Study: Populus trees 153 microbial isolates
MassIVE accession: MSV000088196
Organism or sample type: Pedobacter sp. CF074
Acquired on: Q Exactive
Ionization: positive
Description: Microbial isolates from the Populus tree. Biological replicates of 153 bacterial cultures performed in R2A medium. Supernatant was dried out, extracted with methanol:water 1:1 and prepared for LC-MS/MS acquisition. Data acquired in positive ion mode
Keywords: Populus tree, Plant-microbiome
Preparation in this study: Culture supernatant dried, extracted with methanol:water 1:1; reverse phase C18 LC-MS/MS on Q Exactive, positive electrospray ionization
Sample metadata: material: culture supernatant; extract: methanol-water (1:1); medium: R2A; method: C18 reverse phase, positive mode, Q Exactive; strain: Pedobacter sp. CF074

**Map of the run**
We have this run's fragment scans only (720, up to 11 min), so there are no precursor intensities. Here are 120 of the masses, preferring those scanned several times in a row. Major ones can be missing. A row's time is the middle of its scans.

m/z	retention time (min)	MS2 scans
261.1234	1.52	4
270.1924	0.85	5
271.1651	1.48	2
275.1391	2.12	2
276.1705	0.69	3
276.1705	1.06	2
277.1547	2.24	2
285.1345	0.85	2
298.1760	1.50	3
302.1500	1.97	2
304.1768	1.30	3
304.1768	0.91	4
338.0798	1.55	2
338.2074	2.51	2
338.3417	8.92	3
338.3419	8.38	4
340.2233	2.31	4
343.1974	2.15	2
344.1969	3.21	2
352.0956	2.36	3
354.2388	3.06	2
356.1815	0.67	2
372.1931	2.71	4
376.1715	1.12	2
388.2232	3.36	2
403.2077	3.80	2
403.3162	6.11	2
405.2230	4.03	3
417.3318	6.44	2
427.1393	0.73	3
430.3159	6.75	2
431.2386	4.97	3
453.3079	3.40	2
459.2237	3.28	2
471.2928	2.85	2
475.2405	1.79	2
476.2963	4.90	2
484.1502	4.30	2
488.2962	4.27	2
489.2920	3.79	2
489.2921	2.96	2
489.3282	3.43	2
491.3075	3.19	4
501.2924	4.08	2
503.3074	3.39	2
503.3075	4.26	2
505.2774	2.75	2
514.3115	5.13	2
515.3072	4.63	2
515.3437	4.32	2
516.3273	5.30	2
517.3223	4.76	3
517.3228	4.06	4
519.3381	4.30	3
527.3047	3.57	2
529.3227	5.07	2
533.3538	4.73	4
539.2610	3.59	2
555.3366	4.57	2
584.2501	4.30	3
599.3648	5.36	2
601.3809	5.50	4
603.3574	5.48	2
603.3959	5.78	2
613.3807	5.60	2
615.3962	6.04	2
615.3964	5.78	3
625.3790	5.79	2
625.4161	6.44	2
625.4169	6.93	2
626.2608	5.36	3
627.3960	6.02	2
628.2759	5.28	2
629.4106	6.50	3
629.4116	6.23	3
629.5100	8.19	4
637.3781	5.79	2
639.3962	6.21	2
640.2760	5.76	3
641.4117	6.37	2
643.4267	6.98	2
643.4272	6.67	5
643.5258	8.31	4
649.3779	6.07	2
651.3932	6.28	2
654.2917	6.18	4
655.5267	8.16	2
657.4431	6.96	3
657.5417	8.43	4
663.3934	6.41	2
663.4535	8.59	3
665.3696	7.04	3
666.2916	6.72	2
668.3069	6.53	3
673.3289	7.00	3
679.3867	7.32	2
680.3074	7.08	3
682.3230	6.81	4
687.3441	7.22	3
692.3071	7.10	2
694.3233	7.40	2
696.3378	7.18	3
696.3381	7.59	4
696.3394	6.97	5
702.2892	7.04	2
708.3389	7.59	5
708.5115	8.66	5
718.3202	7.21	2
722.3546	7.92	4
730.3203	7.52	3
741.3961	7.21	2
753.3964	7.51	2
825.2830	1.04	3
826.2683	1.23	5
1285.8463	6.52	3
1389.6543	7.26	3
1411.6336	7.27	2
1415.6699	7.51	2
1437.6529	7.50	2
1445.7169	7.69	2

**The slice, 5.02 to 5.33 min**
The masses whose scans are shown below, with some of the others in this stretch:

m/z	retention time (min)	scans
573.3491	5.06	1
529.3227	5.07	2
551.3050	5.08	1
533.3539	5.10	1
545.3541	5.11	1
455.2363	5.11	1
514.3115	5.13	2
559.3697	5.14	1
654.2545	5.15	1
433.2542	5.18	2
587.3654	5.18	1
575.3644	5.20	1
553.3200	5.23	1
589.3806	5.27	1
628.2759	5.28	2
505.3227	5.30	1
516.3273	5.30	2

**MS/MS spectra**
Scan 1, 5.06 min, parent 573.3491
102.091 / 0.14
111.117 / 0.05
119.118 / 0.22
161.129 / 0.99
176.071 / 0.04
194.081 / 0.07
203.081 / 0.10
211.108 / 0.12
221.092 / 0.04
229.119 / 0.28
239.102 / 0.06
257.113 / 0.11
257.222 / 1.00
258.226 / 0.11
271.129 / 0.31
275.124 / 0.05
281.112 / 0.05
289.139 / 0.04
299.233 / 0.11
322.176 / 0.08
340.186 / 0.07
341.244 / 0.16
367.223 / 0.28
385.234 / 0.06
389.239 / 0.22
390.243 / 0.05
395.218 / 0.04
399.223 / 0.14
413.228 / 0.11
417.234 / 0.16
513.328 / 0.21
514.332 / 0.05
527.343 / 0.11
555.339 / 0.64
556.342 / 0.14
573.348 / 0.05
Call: Likely formula C27H48N4O9 ([M+H]+, ion C27H49N4O9+).
Peak assignments: 102.091 C5H12NO+ | 111.117 C8H15+ | 119.118 C5H15N2O+ | 161.129 C7H17N2O2+ | 176.071 C10H10NO2+ | 194.081 C10H12NO3+ | 203.081 C11H11N2O2+ | 211.108 C10H15N2O3+ | 221.092 C11H13N2O3+ | 229.119 C10H17N2O4+ | 239.102 C11H15N2O4+ | 257.113 C11H17N2O5+ | 257.222 C14H29N2O2+ | 271.129 C12H19N2O5+ | 275.124 C11H19N2O6+ | 281.112 C13H17N2O5+ | 289.139 C12H21N2O6+ | 299.233 C16H31N2O3+ | 322.176 C16H24N3O4+ | 340.186 C16H26N3O5+ | 341.244 C18H33N2O4+ | 367.223 C19H31N2O5+ | 385.234 C19H33N2O6+ | 389.239 C17H33N4O6+ | 395.218 C20H31N2O6+ | 399.223 C18H31N4O6+ | 413.228 C20H33N2O7+ | 417.234 C18H33N4O7+ | 513.328 C25H45N4O7+ (C2H4O2 lost) | 527.343 C26H47N4O7+ (CH2O2 lost) | 555.339 C27H47N4O8+ (H2O lost) | 573.348 precursor

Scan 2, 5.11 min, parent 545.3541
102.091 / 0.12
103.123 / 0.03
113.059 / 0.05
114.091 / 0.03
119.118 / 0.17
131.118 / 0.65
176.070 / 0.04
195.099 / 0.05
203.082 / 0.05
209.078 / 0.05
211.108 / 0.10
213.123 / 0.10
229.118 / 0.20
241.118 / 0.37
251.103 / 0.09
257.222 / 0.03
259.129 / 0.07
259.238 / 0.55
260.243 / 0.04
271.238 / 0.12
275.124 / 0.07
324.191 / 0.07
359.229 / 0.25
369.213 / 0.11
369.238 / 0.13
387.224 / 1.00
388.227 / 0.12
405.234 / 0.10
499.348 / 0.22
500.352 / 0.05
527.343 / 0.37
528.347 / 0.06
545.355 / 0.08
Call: Likely formula C26H48N4O8 ([M+H]+, ion C26H49N4O8+).
Peak assignments: 102.091 C5H12NO+ | 113.059 C6H9O2+ | 119.118 C5H15N2O+ | 131.118 C6H15N2O+ | 203.082 C11H11N2O2+ | 209.078 C6H13N2O6+ | 211.108 C10H15N2O3+ | 213.123 C10H17N2O3+ | 229.118 C10H17N2O4+ | 241.118 C11H17N2O4+ | 251.103 C12H15N2O4+ | 259.129 C11H19N2O5+ | 259.238 C14H31N2O2+ | 271.238 C15H31N2O2+ | 275.124 C11H19N2O6+ | 324.191 C16H26N3O4+ | 359.229 C16H31N4O5+ | 369.213 C17H29N4O5+ | 369.238 C19H33N2O5+ | 387.224 C17H31N4O6+ | 405.234 C17H33N4O7+ | 499.348 C25H47N4O6+ (CH2O2 lost) | 527.343 C26H47N4O7+ (H2O lost) | 545.355 precursor

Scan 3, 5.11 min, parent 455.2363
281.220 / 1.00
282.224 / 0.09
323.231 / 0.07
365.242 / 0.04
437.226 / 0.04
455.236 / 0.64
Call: Likely formula C20H36N2O8 ([M+Na]+, ion C20H36N2NaO8+).
Peak assignments: 281.220 C14H30N2NaO2+ | 323.231 C16H32N2NaO3+ | 455.236 precursor

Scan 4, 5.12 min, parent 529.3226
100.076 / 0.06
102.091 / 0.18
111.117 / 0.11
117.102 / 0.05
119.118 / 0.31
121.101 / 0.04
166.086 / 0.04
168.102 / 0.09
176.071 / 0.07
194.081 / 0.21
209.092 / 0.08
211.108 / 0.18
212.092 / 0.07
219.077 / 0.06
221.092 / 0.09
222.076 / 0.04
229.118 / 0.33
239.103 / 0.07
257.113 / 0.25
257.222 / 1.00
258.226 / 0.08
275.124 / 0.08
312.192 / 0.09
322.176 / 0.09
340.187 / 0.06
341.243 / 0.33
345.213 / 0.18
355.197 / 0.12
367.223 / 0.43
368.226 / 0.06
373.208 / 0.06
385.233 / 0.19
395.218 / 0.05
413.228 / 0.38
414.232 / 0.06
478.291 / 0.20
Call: By mass alone: 119.118 C5H15N2O+, 117.102 C5H13N2O+, 111.117 C8H15+, 102.091 C5H12NO+, 100.076 C5H10NO+. Tentative formulas, best first: C25H45N4O8+, score 0.13; C27H50N2O4PS+, score 0.09.

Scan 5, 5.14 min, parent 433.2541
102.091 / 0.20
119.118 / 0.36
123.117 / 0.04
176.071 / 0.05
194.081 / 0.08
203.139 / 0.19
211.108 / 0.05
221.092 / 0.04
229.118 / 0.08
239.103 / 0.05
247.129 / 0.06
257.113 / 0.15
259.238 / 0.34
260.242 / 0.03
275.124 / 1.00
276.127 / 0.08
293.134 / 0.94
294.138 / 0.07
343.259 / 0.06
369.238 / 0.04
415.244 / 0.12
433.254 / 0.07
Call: Appears at about the same time as scan 3, and together they fit one molecule, C20H36N2O8, as [M+Na]+ there and [M+H]+ here. The ion is then C20H37N2O8+.
Peak assignments: 102.091 C5H12NO+ | 119.118 C5H15N2O+ | 176.071 C10H10NO2+ | 194.081 C10H12NO3+ | 203.139 C9H19N2O3+ | 211.108 C10H15N2O3+ | 221.092 C11H13N2O3+ | 229.118 C10H17N2O4+ | 247.129 C10H19N2O5+ | 257.113 C11H17N2O5+ | 259.238 C14H31N2O2+ | 275.124 C11H19N2O6+ | 293.134 C11H21N2O7+ | 343.259 C18H35N2O4+ (C2H2O4 lost) | 369.238 C19H33N2O5+ (CH2O2 + H2O lost) | 415.244 C20H35N2O7+ (H2O lost) | 433.254 precursor

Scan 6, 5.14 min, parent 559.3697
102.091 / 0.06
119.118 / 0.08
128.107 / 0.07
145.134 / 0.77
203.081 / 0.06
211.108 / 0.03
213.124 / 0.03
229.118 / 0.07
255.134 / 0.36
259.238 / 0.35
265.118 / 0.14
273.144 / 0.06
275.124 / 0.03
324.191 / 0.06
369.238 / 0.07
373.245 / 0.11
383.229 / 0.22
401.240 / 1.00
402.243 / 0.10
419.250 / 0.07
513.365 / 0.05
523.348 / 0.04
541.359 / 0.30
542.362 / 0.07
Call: Likely formula C27H50N4O8 ([M+H]+, ion C27H51N4O8+).
Peak assignments: 102.091 C5H12NO+ | 119.118 C5H15N2O+ | 128.107 C7H14NO+ | 145.134 C7H17N2O+ | 203.081 C11H11N2O2+ | 229.118 C10H17N2O4+ | 255.134 C12H19N2O4+ | 259.238 C14H31N2O2+ | 265.118 C13H17N2O4+ | 273.144 C12H21N2O5+ | 324.191 C16H26N3O4+ | 369.238 C19H33N2O5+ | 373.245 C17H33N4O5+ | 383.229 C18H31N4O5+ | 401.240 C18H33N4O6+ | 419.250 C18H35N4O7+ | 513.365 C26H49N4O6+ (CH2O2 lost) | 541.359 C27H49N4O7+ (H2O lost)

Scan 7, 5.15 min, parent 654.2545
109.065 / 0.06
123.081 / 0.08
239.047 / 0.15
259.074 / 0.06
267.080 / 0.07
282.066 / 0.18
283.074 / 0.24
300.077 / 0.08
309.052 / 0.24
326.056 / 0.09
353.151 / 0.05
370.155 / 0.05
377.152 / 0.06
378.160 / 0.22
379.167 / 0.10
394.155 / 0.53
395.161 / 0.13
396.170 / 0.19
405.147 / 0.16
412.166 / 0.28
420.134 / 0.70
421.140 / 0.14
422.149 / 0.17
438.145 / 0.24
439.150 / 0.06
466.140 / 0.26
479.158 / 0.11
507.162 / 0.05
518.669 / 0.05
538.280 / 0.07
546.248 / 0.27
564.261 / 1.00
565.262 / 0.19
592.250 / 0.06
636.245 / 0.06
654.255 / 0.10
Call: By mass alone: 123.081 C8H11O+, 109.065 C7H9O+.

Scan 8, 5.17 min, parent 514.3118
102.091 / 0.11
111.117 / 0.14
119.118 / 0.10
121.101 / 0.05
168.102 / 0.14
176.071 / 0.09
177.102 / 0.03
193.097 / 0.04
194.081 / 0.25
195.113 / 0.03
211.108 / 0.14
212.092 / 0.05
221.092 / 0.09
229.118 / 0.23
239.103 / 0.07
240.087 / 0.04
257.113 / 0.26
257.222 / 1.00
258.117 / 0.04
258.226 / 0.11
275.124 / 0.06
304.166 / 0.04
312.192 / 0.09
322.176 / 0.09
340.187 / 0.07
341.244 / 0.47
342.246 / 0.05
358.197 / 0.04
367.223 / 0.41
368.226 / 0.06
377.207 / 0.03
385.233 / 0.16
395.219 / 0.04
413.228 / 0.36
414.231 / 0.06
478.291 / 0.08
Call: Ion formula probably C25H44N3O8+.
Peak assignments: 102.091 C5H12NO+ | 111.117 C8H15+ | 119.118 C5H15N2O+ | 121.101 C9H13+ | 168.102 C9H14NO2+ | 176.071 C10H10NO2+ | 193.097 C10H13N2O2+ | 194.081 C10H12NO3+ | 211.108 C10H15N2O3+ | 212.092 C10H14NO4+ | 221.092 C11H13N2O3+ | 229.118 C10H17N2O4+ | 239.103 C11H15N2O4+ | 257.113 C11H17N2O5+ | 257.222 C14H29N2O2+ | 275.124 C11H19N2O6+ | 312.192 C15H26N3O4+ | 322.176 C16H24N3O4+ | 340.187 C16H26N3O5+ | 341.244 C18H33N2O4+ | 367.223 C19H31N2O5+ | 385.233 C19H33N2O6+ | 395.219 C20H31N2O6+ | 413.228 C20H33N2O7+ | 478.291 C25H40N3O6+ (2 H2O lost)

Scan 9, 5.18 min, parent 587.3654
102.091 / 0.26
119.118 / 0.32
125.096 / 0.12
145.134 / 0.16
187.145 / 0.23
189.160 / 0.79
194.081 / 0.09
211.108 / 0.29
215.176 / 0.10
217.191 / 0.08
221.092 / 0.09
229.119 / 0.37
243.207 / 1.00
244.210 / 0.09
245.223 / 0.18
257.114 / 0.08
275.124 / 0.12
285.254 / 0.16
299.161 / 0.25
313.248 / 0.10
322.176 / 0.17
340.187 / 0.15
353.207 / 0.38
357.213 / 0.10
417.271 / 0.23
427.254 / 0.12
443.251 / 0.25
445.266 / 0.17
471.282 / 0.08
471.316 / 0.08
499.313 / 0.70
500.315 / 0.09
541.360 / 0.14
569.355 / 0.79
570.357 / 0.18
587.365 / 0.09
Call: Likely formula C28H50N4O9 ([M+H]+, ion C28H51N4O9+).
Ranked candidates for C28H50N4O9 [M+H]+: CCCCCC=CC(=O)N(O)CCCCCNC(=O)CC(O)(CC(=O)NCCCCCN(O)C(=O)CCC)C(=O)O (in silico): 10% | none of these: 90%
Peak assignments: 102.091 C5H12NO+ | 119.118 C5H15N2O+ | 125.096 C8H13O+ | 145.134 C7H17N2O+ | 187.145 C9H19N2O2+ | 189.160 C9H21N2O2+ | 194.081 C10H12NO3+ | 211.108 C10H15N2O3+ | 215.176 C11H23N2O2+ | 217.191 C11H25N2O2+ | 221.092 C11H13N2O3+ | 229.119 C10H17N2O4+ | 243.207 C13H27N2O2+ | 245.223 C13H29N2O2+ | 257.114 C11H17N2O5+ | 275.124 C11H19N2O6+ | 285.254 C16H33N2O2+ | 299.161 C14H23N2O5+ | 313.248 C17H33N2O3+ | 322.176 C16H24N3O4+ | 340.187 C16H26N3O5+ | 353.207 C18H29N2O5+ | 417.271 C19H37N4O6+ | 427.254 C20H35N4O6+ | 443.251 C20H35N4O7+ | 445.266 C20H37N4O7+ | 471.282 C22H39N4O7+ | 499.313 C24H43N4O7+ (C4H8O2 lost) | 541.360 C27H49N4O7+ (CH2O2 lost) | 569.355 C28H49N4O8+ (H2O lost) | 587.365 precursor

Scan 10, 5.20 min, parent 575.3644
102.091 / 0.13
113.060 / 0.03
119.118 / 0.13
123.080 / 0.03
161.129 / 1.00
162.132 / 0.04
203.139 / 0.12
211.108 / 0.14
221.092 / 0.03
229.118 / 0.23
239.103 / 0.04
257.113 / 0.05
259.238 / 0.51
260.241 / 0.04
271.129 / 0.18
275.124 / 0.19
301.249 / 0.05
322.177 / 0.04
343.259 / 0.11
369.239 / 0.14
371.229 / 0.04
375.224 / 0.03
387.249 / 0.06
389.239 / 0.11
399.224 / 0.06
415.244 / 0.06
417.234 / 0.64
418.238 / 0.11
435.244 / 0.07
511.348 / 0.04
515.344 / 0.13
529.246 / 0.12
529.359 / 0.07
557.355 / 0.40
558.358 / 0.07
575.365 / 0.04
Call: Ion formula probably C27H51N4O9+.
Peak assignments: 102.091 C5H12NO+ | 119.118 C5H15N2O+ | 161.129 C7H17N2O2+ | 203.139 C9H19N2O3+ | 211.108 C10H15N2O3+ | 229.118 C10H17N2O4+ | 257.113 C11H17N2O5+ | 259.238 C14H31N2O2+ | 271.129 C12H19N2O5+ | 275.124 C11H19N2O6+ | 301.249 C16H33N2O3+ | 343.259 C18H35N2O4+ | 369.239 C19H33N2O5+ | 387.249 C19H35N2O6+ | 389.239 C17H33N4O6+ | 399.224 C18H31N4O6+ | 415.244 C20H35N2O7+ | 417.234 C18H33N4O7+ | 435.244 C18H35N4O8+ | 511.348 C26H47N4O6+ (CH2O2 + H2O lost) | 515.344 C25H47N4O7+ (C2H4O2 lost) | 529.359 C26H49N4O7+ (CH2O2 lost) | 557.355 C27H49N4O8+ (H2O lost) | 575.365 precursor

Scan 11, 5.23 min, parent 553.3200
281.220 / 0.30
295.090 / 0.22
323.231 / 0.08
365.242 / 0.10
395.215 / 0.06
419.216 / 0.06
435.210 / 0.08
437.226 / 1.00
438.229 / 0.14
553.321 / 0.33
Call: Likely formula C25H46N4O8 ([M+Na]+, ion C25H46N4NaO8+). This ion alone may not settle the call.
Peak assignments: 281.220 C14H30N2NaO2+ | 295.090 C11H16N2NaO6+ | 323.231 C16H32N2NaO3+ | 365.242 C18H34N2NaO4+ | 419.216 C20H32N2NaO6+ | 435.210 C20H32N2NaO7+ | 437.226 C20H34N2NaO7+ | 553.321 precursor

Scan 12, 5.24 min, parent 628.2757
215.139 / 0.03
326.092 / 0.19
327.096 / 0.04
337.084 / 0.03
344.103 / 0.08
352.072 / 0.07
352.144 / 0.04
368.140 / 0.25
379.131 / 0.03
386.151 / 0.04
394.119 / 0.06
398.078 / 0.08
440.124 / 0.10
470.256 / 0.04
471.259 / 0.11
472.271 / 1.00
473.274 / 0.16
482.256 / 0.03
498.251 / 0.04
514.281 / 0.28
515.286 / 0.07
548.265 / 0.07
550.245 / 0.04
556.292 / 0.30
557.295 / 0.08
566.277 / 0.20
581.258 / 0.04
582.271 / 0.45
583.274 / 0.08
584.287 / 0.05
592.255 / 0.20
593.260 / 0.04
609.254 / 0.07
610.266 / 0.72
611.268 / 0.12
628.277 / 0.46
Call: Formula C32H39F2N5O4S ([M+H]+), rings plus double bonds: 15. No structure assigned.
Peak assignments: 398.078 C20H14F2N3O2S+ | 440.124 C23H20F2N3O2S+ | 566.277 C31H38F2N5OS+ (CH2O3 lost) | 581.258 C31H38FN4O4S+ (CH2FN lost) | 582.271 C31H38F2N5O2S+ (CH2O2 lost) | 584.287 C31H40F2N5O2S+ (CO2 lost) | 592.255 C32H36F2N5O2S+ (2 H2O lost) | 610.266 C32H38F2N5O3S+ (H2O lost) | 628.277 precursor

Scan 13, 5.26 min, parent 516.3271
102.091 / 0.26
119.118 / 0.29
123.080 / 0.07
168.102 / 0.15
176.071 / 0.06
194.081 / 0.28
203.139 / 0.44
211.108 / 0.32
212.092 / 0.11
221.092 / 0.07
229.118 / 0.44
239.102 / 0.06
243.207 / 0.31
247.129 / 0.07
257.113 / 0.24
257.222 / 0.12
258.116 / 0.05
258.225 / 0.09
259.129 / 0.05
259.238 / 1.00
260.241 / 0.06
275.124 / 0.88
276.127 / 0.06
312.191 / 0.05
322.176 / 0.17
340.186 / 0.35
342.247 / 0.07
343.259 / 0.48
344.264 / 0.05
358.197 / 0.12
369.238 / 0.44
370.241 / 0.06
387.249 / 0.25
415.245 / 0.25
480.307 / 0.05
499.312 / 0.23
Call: By mass alone: 123.080 C8H11O+, 119.118 C5H15N2O+, 102.091 C5H12NO+. Tentative formulas, best first: C25H46N3O8+, score 0.09.

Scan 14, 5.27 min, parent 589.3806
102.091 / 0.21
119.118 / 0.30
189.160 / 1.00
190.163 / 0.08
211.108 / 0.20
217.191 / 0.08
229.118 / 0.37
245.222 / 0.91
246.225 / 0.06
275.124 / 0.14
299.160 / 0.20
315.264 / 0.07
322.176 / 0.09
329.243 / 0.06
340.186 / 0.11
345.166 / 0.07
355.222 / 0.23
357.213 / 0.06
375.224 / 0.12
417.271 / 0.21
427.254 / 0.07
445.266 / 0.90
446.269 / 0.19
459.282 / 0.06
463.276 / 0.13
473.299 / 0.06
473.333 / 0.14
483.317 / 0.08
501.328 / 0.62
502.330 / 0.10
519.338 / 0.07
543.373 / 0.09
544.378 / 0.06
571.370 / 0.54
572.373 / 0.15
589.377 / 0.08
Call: Likely formula C28H52N4O9 ([M+H]+, ion C28H53N4O9+). Class: Fatty Acyls.
Ranked candidates for C28H52N4O9 [M+H]+: CCCCCCCC(=O)N(O)CCCCCNC(=O)CC(O)(CC(=O)NCCCCCN(O)C(=O)CCC)C(=O)O (in silico): 10% | none of these: 90%
Peak assignments: 102.091 C5H12NO+ | 119.118 C5H15N2O+ | 189.160 C9H21N2O2+ | 211.108 C10H15N2O3+ | 217.191 C11H25N2O2+ | 229.118 C10H17N2O4+ | 245.222 C13H29N2O2+ | 275.124 C11H19N2O6+ | 299.160 C14H23N2O5+ | 315.264 C17H35N2O3+ | 322.176 C16H24N3O4+ | 329.243 C17H33N2O4+ | 340.186 C16H26N3O5+ | 345.166 C15H25N2O7+ | 355.222 C18H31N2O5+ | 375.224 C16H31N4O6+ | 417.271 C19H37N4O6+ | 427.254 C20H35N4O6+ | 445.266 C20H37N4O7+ | 459.282 C21H39N4O7+ | 463.276 C20H39N4O8+ | 473.333 C23H45N4O6+ | 483.317 C24H43N4O6+ | 501.328 C24H45N4O7+ (C4H8O2 lost) | 519.338 C24H47N4O8+ (C4H6O lost) | 571.370 C28H51N4O8+ (H2O lost) | 589.377 precursor

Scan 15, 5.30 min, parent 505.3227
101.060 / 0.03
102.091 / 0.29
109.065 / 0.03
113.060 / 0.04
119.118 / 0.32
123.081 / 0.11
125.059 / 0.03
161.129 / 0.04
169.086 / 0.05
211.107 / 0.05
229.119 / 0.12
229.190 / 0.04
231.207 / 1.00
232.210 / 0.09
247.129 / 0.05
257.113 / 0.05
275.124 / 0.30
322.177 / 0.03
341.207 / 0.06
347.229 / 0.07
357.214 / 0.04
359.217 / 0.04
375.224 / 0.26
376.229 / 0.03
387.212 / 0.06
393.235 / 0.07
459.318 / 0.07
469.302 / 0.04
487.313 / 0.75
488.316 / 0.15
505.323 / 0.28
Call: Likely formula C23H44N4O8 ([M+H]+, ion C23H45N4O8+). Class: Fatty Acyls.
Peak assignments: 102.091 C5H12NO+ | 119.118 C5H15N2O+ | 123.081 C8H11O+ | 161.129 C7H17N2O2+ | 169.086 C9H13O3+ | 211.107 C10H15N2O3+ | 229.119 C10H17N2O4+ | 231.207 C12H27N2O2+ | 247.129 C10H19N2O5+ | 257.113 C11H17N2O5+ | 275.124 C11H19N2O6+ | 341.207 C17H29N2O5+ | 347.229 C15H31N4O5+ | 357.214 C16H29N4O5+ | 375.224 C16H31N4O6+ | 387.212 C18H31N2O7+ | 393.235 C16H33N4O7+ | 459.318 C22H43N4O6+ (CH2O2 lost) | 487.313 C23H43N4O7+ (H2O lost) | 505.323 precursor

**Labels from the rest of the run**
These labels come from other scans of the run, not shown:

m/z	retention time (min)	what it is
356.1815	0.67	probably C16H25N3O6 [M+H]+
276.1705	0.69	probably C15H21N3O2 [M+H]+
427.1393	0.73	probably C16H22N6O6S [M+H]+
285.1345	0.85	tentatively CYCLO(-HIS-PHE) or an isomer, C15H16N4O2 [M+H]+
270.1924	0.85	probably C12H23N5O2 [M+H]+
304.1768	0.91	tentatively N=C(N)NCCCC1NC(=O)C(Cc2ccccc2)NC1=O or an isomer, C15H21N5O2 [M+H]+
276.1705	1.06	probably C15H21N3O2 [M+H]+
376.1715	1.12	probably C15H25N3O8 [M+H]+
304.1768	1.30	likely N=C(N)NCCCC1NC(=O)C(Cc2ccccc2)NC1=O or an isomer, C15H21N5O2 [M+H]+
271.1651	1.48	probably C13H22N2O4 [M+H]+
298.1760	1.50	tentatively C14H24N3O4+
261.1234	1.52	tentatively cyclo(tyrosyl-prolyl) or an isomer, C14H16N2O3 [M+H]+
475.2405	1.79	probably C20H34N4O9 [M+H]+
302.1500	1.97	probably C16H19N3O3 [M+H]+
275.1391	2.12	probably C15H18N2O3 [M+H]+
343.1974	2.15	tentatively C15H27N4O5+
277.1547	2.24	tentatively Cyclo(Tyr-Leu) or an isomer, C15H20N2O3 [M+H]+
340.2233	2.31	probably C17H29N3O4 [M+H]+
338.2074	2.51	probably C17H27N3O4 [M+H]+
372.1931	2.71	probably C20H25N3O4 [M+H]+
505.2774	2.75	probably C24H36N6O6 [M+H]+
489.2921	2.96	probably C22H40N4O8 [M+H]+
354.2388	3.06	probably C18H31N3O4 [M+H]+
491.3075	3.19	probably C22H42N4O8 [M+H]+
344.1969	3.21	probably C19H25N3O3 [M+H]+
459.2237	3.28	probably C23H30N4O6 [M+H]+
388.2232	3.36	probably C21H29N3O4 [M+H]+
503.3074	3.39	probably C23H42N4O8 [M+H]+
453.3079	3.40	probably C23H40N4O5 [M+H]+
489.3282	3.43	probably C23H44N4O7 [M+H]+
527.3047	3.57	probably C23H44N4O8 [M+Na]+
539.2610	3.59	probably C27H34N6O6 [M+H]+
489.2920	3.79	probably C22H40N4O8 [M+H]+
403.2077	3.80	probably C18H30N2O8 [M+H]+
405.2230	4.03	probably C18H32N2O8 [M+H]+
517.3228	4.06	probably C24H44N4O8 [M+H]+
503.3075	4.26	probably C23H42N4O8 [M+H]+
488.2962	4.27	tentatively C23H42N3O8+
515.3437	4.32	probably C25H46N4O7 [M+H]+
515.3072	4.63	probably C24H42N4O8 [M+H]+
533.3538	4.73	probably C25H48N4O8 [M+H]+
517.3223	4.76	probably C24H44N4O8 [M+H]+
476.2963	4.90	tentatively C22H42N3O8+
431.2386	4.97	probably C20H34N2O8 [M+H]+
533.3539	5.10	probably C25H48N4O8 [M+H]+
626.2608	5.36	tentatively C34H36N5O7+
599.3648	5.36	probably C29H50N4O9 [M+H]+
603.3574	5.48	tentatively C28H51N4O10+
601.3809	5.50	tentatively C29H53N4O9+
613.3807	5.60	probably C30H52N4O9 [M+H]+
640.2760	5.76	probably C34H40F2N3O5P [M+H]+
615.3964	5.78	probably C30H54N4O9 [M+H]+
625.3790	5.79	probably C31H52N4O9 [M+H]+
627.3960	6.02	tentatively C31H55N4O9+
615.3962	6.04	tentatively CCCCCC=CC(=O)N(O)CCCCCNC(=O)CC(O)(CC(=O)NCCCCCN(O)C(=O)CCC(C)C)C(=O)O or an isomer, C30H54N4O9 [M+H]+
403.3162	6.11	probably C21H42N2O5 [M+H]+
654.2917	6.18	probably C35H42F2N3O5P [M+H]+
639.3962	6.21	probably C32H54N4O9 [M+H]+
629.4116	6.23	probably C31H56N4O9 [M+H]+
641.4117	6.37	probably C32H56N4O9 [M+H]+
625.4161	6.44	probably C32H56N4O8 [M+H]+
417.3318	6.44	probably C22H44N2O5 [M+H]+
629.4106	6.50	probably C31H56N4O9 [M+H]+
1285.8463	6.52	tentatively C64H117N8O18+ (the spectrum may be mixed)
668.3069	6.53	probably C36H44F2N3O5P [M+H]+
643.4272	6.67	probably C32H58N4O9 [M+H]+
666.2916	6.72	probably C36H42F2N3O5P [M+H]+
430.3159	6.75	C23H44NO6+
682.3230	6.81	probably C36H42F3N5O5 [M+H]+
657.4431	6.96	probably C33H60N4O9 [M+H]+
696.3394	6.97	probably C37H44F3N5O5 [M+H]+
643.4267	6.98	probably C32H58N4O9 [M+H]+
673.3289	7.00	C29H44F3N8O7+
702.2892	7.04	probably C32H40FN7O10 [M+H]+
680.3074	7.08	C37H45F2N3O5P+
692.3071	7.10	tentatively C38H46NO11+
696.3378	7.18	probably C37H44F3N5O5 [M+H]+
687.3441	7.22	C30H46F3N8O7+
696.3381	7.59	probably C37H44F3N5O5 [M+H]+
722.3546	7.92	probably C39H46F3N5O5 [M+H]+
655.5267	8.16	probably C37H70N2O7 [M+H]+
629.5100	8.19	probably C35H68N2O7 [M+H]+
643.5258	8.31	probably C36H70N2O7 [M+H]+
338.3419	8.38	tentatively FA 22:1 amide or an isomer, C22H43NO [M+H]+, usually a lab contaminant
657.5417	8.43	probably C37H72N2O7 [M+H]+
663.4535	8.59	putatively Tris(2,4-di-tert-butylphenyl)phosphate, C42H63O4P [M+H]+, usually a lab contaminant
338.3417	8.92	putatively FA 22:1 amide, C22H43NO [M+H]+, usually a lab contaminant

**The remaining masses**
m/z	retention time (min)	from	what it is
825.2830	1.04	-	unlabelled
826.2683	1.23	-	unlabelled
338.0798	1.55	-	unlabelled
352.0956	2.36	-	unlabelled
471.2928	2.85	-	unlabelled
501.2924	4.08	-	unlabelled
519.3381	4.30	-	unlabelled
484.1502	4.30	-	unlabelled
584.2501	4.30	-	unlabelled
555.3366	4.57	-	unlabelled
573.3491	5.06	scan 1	probably C27H48N4O9 [M+H]+
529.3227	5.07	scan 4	unlabelled
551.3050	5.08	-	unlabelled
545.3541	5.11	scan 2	probably C26H48N4O8 [M+H]+
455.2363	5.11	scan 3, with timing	probably [M+Na]+ of the molecule that gives 433.2542 (C20H36N2O8)
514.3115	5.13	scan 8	tentatively C25H44N3O8+
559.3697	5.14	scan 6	probably C27H50N4O8 [M+H]+
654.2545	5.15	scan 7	unlabelled
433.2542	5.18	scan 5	probably C20H36N2O8 [M+H]+
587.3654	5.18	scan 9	probably C28H50N4O9 [M+H]+
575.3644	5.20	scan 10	tentatively C27H51N4O9+
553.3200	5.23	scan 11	probably C25H46N4O8 [M+Na]+
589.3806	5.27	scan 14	probably C28H52N4O9 [M+H]+
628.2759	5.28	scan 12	probably C32H39F2N5O4S [M+H]+
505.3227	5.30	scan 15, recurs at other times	probably C23H44N4O8 [M+H]+ (perhaps background, or a peak's tail)
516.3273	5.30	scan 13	unlabelled
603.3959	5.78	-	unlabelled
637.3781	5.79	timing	probably [M+Na]+ of the molecule that gives 615.3964 (C30H54N4O9)
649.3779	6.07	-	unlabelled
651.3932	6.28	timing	probably [M+Na]+ of the molecule that gives 629.4116 (C31H56N4O9)
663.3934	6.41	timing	probably [M+Na]+ of the molecule that gives 641.4117 (C32H56N4O9)
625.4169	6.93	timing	probably [M+H-H2O]+ of the molecule that gives 643.4267 (C32H58N4O9)
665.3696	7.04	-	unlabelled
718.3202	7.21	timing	probably [M+Na]+ of the molecule that gives 696.3378 (C37H44F3N5O5)
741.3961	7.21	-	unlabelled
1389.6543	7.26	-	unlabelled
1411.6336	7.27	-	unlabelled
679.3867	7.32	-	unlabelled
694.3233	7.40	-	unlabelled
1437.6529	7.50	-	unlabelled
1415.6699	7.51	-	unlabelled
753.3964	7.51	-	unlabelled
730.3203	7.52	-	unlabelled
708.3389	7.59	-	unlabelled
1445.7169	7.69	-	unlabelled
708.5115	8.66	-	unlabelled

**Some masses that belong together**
- At 5.18 min, 2 masses probably come from one molecule, C20H36N2O8: 433.2542 [M+H]+ and 455.2363 [M+Na]+.
- At 5.78 min, 2 masses probably come from one molecule, C30H54N4O9: 615.3964 [M+H]+ and 637.3781 [M+Na]+.
- At 6.23 min, 2 masses probably come from one molecule, C31H56N4O9: 629.4116 [M+H]+ and 651.3932 [M+Na]+.
- At 6.37 min, 2 masses probably come from one molecule, C32H56N4O9: 641.4117 [M+H]+ and 663.3934 [M+Na]+.
- At 6.98 min, 2 masses probably come from one molecule, C32H58N4O9: 643.4267 [M+H]+ and 625.4169 [M+H-H2O]+.
- At 7.18 min, 2 masses probably come from one molecule, C37H44F3N5O5: 696.3378 [M+H]+ and 718.3202 [M+Na]+.